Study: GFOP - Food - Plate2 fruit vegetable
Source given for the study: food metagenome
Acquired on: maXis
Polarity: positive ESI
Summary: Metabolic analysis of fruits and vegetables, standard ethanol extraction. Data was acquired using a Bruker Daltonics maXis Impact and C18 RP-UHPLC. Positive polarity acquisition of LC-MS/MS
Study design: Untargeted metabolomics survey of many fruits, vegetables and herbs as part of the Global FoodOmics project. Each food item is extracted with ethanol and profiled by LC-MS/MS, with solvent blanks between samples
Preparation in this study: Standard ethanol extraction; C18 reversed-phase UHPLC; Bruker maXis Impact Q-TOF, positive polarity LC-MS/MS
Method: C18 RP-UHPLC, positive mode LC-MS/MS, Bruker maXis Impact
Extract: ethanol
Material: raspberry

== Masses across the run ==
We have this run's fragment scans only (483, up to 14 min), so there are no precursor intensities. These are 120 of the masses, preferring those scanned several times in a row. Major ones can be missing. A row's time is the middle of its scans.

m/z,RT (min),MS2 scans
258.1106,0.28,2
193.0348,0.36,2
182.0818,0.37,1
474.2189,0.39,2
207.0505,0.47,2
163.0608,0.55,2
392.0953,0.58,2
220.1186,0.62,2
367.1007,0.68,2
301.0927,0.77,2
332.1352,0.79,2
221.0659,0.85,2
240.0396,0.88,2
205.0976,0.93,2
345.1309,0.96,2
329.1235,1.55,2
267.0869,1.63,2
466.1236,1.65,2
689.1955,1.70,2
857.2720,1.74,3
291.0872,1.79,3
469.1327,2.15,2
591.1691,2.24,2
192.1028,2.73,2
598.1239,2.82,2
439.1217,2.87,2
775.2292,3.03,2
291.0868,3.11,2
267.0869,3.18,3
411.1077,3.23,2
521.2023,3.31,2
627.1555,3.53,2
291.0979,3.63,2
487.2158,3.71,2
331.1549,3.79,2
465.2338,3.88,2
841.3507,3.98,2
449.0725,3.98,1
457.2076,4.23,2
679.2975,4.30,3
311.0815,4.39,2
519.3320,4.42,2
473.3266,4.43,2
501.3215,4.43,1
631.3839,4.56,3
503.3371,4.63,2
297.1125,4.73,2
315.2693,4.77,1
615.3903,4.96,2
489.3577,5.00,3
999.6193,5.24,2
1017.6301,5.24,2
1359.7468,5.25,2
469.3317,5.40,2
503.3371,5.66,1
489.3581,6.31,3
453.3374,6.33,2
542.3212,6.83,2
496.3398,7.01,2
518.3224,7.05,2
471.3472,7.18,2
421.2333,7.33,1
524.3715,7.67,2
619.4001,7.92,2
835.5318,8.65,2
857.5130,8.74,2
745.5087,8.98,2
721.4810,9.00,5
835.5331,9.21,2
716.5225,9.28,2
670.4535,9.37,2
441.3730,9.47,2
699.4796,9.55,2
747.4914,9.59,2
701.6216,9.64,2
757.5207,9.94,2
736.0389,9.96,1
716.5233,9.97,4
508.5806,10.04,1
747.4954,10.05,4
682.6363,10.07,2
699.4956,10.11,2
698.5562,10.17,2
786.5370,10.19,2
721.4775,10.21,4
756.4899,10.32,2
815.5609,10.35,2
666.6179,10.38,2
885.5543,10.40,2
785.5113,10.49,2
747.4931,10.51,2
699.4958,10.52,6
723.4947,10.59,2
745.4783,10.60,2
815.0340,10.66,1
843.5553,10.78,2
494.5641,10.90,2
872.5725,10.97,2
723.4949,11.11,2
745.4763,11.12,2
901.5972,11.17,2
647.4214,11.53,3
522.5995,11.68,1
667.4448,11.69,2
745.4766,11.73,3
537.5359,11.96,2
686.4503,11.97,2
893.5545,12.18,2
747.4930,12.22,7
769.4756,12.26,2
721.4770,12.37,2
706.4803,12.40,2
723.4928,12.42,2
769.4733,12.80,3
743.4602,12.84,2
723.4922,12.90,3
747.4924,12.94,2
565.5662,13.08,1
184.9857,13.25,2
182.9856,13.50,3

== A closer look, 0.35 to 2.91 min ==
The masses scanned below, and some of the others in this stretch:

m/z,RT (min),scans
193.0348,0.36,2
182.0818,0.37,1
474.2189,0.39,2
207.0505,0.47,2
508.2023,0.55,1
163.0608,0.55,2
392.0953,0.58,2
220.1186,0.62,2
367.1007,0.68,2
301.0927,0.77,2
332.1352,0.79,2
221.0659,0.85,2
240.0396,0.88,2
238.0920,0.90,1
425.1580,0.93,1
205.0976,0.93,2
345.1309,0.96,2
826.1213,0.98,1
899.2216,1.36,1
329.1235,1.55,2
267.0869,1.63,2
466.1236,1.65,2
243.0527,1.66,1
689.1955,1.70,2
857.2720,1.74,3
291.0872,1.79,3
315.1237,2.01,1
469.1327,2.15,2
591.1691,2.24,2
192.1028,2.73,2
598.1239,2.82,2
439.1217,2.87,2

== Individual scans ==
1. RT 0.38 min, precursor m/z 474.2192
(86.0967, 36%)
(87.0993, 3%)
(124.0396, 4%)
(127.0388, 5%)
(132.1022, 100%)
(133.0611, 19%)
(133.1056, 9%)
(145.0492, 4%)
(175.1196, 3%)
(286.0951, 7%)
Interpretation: Fragments with one fitting formula: 132.1022 C6H14NO2+, 127.0388 C6H7O3+, 86.0967 C5H12N+. Formula: undetermined. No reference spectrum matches.

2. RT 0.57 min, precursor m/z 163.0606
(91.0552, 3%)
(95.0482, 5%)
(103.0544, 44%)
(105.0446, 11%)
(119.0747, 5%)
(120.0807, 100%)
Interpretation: Fragments with one fitting formula: 105.0446 C6H5N2+. Formula: undetermined. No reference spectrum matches.

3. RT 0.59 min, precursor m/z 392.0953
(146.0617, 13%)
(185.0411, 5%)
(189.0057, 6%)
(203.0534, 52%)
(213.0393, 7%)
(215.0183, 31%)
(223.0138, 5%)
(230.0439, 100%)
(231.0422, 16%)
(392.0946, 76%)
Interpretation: Ion C16H19NNaO9+, likely [M+Na]+ of C16H19NO9; structure open.

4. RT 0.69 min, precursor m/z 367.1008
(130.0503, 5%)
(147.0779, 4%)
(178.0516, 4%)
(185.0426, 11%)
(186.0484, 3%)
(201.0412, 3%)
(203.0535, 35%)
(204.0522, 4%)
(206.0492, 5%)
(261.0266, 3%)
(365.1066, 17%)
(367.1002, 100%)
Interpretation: Tentative composition C15H20NaO9+.
Assigned peaks: 147.0779: C8H12NaO+; 185.0426: C6H10NaO5+; 203.0535: C6H12NaO6+; 367.1002: precursor

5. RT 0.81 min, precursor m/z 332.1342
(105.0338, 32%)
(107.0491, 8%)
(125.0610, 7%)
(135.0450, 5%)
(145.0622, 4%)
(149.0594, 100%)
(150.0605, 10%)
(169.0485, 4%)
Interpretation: Tentative composition C14H22NO8+.
Assigned peaks: 105.0338: C7H5O+; 107.0491: C7H7O+; 135.0450: C8H7O2+; 149.0594: C9H9O2+

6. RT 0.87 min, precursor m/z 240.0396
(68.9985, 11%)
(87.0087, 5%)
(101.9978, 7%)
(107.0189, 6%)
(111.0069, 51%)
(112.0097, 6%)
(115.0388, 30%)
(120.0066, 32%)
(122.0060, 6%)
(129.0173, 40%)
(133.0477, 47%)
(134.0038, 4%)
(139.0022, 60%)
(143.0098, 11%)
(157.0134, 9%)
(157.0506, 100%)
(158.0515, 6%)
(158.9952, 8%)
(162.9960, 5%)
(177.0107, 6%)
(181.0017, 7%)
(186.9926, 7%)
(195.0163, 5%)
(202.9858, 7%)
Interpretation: Formula: undetermined. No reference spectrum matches.

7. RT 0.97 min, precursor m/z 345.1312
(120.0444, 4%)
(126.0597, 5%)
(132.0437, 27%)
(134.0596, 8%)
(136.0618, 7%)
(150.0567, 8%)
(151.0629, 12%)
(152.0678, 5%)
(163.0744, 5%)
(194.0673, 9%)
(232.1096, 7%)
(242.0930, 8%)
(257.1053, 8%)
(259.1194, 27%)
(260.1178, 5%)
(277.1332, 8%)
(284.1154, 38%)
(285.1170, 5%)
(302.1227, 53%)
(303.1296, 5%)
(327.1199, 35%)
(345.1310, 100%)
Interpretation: Losses from the precursor: H2O to 327.1199. Fragments with one fitting formula: 136.0618 C5H6N5+. Formula: undetermined. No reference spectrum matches.

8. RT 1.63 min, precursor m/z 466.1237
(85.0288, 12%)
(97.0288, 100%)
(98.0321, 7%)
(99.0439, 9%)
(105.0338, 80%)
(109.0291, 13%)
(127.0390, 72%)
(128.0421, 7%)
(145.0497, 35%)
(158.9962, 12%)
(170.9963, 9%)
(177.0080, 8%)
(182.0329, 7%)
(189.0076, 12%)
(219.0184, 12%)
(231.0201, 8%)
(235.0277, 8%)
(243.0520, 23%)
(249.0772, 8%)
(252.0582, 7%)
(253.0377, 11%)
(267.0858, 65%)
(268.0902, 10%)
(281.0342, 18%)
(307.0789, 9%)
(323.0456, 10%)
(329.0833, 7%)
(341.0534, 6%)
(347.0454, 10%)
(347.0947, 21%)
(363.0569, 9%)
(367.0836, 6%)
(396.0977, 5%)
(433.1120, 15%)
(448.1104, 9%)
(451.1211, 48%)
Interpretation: Fragments with one fitting formula: 145.0497 C6H9O4+, 127.0390 C6H7O3+, 109.0291 C6H5O2+, 99.0439 C5H7O2+, 97.0288 C5H5O2+, 85.0288 C4H5O2+. Formula: undetermined. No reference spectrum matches.

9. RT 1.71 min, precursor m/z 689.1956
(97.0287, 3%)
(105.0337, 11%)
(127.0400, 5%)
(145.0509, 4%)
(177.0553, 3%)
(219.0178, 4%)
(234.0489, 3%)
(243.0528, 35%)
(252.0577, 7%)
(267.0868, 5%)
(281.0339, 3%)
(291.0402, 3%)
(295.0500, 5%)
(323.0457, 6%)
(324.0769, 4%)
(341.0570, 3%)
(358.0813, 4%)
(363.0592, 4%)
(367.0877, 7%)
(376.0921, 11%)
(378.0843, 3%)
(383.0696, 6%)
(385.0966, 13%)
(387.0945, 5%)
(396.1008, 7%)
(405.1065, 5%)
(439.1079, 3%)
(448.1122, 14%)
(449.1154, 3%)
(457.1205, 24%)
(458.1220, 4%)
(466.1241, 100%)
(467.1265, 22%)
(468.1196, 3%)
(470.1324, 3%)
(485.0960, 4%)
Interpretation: Formula candidates: C33H34N2NaO13+, score 0.09. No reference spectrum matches.

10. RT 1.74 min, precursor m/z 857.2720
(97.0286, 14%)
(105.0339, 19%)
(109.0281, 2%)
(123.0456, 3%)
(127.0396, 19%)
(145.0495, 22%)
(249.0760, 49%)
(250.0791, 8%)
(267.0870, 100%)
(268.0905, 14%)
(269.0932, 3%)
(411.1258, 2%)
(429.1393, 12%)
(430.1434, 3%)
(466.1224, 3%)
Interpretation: Tentative composition C38H49O22+.
Assigned peaks: 97.0286: C5H5O2+; 105.0339: C7H5O+; 127.0396: C6H7O3+; 145.0495: C6H9O4+; 249.0760: C13H13O5+; 267.0870: C13H15O6+; 429.1393: C19H25O11+

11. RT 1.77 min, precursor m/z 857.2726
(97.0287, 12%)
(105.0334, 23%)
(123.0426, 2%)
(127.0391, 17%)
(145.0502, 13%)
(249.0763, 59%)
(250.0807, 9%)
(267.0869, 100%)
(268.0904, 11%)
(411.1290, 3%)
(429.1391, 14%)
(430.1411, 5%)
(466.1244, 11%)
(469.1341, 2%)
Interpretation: Tentative composition C38H49O22+.
Assigned peaks: 97.0287: C5H5O2+; 105.0334: C7H5O+; 127.0391: C6H7O3+; 145.0502: C6H9O4+; 249.0763: C13H13O5+; 267.0869: C13H15O6+; 429.1391: C19H25O11+

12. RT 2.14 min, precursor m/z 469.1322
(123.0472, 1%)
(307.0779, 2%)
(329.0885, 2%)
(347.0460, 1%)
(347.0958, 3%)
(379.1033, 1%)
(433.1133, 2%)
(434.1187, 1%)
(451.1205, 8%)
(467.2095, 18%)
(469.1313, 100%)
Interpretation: Ion C19H26NaO12+, likely [M+Na]+ of C19H26O12; structure open.

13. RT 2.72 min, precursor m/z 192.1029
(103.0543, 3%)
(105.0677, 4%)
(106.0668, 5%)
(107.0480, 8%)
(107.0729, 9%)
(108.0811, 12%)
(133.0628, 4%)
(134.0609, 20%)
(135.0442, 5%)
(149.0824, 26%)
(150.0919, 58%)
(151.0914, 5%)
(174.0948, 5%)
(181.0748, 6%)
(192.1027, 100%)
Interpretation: Composition C11H14NO2+; not identified further. Class: Pyridines and derivatives.
Assigned peaks: 103.0543: C8H7+ (loss of C3H7NO2); 107.0729: C7H9N+•; 108.0811: C7H10N+ (loss of C4H4O2); 134.0609: C8H8NO+ (loss of C3H6O); 135.0442: C8H7O2+ (loss of C3H7N); 150.0919: C9H12NO+ (loss of C2H2O); 192.1027: precursor

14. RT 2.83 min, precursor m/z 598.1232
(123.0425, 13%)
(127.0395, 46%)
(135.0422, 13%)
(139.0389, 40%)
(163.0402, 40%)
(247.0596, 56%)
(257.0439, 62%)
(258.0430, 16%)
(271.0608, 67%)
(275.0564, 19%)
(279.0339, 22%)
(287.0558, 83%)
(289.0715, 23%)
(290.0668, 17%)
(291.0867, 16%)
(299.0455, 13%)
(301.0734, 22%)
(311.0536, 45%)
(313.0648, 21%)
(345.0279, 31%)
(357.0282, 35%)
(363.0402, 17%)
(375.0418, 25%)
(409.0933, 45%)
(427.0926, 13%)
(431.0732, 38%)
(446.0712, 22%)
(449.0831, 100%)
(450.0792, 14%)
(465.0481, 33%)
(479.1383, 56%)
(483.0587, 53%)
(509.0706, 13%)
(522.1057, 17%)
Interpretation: Fragments with one fitting formula: 139.0389 C7H7O3+, 127.0395 C6H7O3+. Formula: undetermined. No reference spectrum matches.

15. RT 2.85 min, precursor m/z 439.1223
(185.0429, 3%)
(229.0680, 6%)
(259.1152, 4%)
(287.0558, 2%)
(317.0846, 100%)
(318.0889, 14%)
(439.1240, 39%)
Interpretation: Tentatively O=C(OC1OC(COC2OCC(O)C(O)C2O)C(O)C(O)C1O)c1ccccc1 or a related isomer (C18H24O11, [M+Na]+). Class: Organooxygen compounds.
Assigned peaks: 229.0680: C8H14NaO6+; 317.0846: C11H18NaO9+; 439.1240: precursor
Candidates for C18H24O11 [M+Na]+, with the chance of each: O=C(OC1OC(COC2OCC(O)C(O)C2O)C(O)C(O)C1O)c1ccccc1 (31%); Paeonicluside, O=Cc1ccccc1OC1OC(COC2OCC(O)C(O)C2O)C(O)C(O)C1O (5%); O=C(OC1OC(COC2OCC(O)(CO)C2O)C(O)C(O)C1O)c1ccccc1 (in silico) (4%); something else (60%)

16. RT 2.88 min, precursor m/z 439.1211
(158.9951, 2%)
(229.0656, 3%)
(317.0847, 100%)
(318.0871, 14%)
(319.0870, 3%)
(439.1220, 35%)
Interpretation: Tentatively O=C(OC1OC(COC2OCC(O)C(O)C2O)C(O)C(O)C1O)c1ccccc1 or a related isomer (C18H24O11, [M+Na]+). Class: Organooxygen compounds.
Assigned peaks: 317.0847: C11H18NaO9+; 439.1220: precursor
Candidates for C18H24O11 [M+Na]+, with the chance of each: O=C(OC1OC(COC2OCC(O)C(O)C2O)C(O)C(O)C1O)c1ccccc1 (31%); Paeonicluside, O=Cc1ccccc1OC1OC(COC2OCC(O)C(O)C2O)C(O)C(O)C1O (5%); O=C(OC1OC(COC2OCC(O)(CO)C2O)C(O)C(O)C1O)c1ccccc1 (in silico) (4%); something else (60%)

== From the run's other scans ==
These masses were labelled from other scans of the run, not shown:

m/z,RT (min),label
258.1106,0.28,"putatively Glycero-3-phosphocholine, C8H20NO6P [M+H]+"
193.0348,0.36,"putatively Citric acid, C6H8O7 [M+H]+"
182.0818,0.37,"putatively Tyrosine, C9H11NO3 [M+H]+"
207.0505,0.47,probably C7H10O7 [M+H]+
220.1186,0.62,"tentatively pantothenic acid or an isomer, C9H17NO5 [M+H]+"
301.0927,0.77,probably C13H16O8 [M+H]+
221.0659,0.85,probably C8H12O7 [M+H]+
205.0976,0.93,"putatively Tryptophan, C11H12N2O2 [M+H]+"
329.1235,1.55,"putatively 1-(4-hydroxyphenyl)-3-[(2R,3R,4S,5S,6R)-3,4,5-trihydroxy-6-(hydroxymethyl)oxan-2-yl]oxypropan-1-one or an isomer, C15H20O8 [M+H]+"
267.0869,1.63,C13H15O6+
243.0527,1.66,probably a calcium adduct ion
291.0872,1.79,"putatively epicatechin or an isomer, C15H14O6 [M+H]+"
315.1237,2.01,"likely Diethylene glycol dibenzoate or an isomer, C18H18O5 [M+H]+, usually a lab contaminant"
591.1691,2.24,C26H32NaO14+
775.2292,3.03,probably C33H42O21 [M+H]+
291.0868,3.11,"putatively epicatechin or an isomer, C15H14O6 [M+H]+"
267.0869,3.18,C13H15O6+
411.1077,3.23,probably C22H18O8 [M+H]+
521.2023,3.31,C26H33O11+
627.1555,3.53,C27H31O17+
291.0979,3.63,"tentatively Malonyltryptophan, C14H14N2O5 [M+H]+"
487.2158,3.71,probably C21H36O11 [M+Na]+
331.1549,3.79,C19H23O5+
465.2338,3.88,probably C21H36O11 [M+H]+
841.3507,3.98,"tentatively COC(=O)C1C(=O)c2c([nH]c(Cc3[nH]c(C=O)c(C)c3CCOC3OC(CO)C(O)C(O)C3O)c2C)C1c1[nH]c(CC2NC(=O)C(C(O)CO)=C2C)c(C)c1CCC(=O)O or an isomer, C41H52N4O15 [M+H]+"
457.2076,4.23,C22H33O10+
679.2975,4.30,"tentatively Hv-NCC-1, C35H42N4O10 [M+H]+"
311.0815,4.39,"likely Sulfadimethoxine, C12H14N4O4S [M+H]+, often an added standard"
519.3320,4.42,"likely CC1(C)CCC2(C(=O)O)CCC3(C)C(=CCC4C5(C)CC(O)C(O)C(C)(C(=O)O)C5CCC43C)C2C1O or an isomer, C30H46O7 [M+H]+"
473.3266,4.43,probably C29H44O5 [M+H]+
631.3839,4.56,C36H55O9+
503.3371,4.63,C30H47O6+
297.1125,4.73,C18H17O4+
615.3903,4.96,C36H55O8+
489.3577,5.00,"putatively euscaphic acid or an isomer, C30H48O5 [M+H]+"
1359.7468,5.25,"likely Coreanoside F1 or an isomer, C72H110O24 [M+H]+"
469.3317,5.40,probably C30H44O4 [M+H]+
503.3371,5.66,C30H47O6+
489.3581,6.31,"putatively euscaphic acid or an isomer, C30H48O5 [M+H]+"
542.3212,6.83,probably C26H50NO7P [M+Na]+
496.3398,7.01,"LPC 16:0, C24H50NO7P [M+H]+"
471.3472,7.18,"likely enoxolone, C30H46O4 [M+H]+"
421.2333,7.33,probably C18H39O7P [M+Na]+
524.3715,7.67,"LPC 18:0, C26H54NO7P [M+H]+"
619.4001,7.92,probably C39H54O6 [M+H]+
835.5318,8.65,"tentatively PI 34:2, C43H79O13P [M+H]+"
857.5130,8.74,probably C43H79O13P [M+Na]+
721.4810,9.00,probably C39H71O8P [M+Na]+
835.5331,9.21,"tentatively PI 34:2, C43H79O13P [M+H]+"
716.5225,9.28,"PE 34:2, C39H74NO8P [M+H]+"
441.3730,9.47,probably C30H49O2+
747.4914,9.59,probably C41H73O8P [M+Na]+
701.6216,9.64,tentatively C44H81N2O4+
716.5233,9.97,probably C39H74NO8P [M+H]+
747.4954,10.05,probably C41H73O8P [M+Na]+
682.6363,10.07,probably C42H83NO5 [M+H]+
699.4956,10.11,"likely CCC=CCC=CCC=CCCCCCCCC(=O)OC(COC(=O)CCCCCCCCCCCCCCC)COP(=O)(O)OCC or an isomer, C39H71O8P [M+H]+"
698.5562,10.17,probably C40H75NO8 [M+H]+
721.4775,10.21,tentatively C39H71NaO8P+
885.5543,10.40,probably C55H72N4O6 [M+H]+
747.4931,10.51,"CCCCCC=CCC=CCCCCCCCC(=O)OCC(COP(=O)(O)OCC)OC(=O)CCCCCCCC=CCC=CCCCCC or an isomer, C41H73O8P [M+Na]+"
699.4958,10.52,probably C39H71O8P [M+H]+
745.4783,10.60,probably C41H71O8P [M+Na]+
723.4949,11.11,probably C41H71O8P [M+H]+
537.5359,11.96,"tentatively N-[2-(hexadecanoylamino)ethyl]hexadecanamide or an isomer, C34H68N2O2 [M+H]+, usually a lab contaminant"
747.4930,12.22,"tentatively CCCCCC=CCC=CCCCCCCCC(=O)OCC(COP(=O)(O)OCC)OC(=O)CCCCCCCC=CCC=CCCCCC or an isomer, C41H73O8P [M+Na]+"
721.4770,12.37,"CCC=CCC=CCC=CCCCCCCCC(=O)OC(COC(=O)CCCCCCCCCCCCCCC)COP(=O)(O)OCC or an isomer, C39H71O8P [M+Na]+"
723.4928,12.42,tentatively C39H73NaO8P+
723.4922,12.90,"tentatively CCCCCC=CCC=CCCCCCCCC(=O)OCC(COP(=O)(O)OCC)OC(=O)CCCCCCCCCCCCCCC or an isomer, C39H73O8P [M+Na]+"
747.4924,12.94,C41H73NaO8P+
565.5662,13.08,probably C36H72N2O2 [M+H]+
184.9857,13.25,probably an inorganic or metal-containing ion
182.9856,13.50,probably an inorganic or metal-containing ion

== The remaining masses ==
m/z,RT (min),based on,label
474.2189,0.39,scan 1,unknown
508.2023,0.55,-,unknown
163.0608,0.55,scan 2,unknown
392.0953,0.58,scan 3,probably C16H19NO9 [M+Na]+
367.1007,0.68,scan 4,tentatively C15H20NaO9+
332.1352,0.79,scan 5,tentatively C14H22NO8+
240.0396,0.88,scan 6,unknown
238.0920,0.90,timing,probably [M+NH4]+ of the molecule that gives 221.0659 (C8H12O7)
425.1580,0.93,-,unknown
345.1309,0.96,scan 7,unknown
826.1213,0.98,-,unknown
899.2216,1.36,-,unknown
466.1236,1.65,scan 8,unknown
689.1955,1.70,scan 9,unknown
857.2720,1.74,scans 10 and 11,tentatively C38H49O22+
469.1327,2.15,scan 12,probably C19H26O12 [M+Na]+
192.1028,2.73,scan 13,C11H14NO2+
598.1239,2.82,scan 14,unknown
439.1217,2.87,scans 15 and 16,"tentatively O=C(OC1OC(COC2OCC(O)C(O)C2O)C(O)C(O)C1O)c1ccccc1 or an isomer, C18H24O11 [M+Na]+"
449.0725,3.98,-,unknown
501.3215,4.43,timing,probably [M+H-H2O]+ of the molecule that gives 519.3320 (C30H46O7)
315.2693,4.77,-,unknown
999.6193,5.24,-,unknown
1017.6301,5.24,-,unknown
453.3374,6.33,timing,probably [M+H-2H2O]+ of the molecule that gives 489.3581 (putatively euscaphic acid or an isomer)
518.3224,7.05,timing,probably [M+Na]+ of the molecule that gives 496.3398 (LPC 16:0)
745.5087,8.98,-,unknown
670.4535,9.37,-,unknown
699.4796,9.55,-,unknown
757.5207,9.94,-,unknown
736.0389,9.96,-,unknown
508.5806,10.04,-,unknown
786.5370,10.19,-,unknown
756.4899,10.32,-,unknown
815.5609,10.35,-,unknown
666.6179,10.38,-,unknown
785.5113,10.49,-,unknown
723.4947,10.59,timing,probably [M+H]+ of the molecule that gives 745.4783 (C41H71O8P)
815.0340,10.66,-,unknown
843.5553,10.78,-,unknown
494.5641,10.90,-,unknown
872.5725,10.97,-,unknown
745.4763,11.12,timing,probably [M+Na]+ of the molecule that gives 723.4949 (C41H71O8P)
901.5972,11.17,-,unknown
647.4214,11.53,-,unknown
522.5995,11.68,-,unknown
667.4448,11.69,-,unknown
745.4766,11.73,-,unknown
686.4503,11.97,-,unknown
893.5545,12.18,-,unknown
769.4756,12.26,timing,probably [M+2Na-H]+ of the molecule that gives 747.4930 (C41H73O8P)
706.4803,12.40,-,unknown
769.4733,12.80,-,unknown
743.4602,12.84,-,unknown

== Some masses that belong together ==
- At 0.85 min, 2 masses probably come from one molecule, C8H12O7: 221.0659 [M+H]+ and 238.0920 [M+NH4]+.
- At 4.42 min, 2 masses probably come from one molecule, likely CC1(C)CCC2(C(=O)O)CCC3(C)C(=CCC4C5(C)CC(O)C(O)C(C)(C(=O)O)C5CCC43C)C2C1O or an isomer (C30H46O7): 519.3320 [M+H]+ and 501.3215 [M+H-H2O]+.
- At 6.31 min, 2 masses probably come from one molecule, putatively euscaphic acid or an isomer (C30H48O5): 489.3581 [M+H]+ and 453.3374 [M+H-2H2O]+.
- At 7.01 min, 2 masses probably come from one molecule, LPC 16:0 (C24H50NO7P): 496.3398 [M+H]+ and 518.3224 [M+Na]+.
- At 10.60 min, 2 masses probably come from one molecule, C41H71O8P: 745.4783 [M+Na]+ and 723.4947 [M+H]+.
- At 11.11 min, 2 masses probably come from one molecule, C41H71O8P: 723.4949 [M+H]+ and 745.4763 [M+Na]+.
- At 12.22 min, 2 masses probably come from one molecule, tentatively CCCCCC=CCC=CCCCCCCCC(=O)OCC(COP(=O)(O)OCC)OC(=O)CCCCCCCC=CCC=CCCCCC or an isomer (C41H73O8P): 747.4930 [M+Na]+ and 769.4756 [M+2Na-H]+.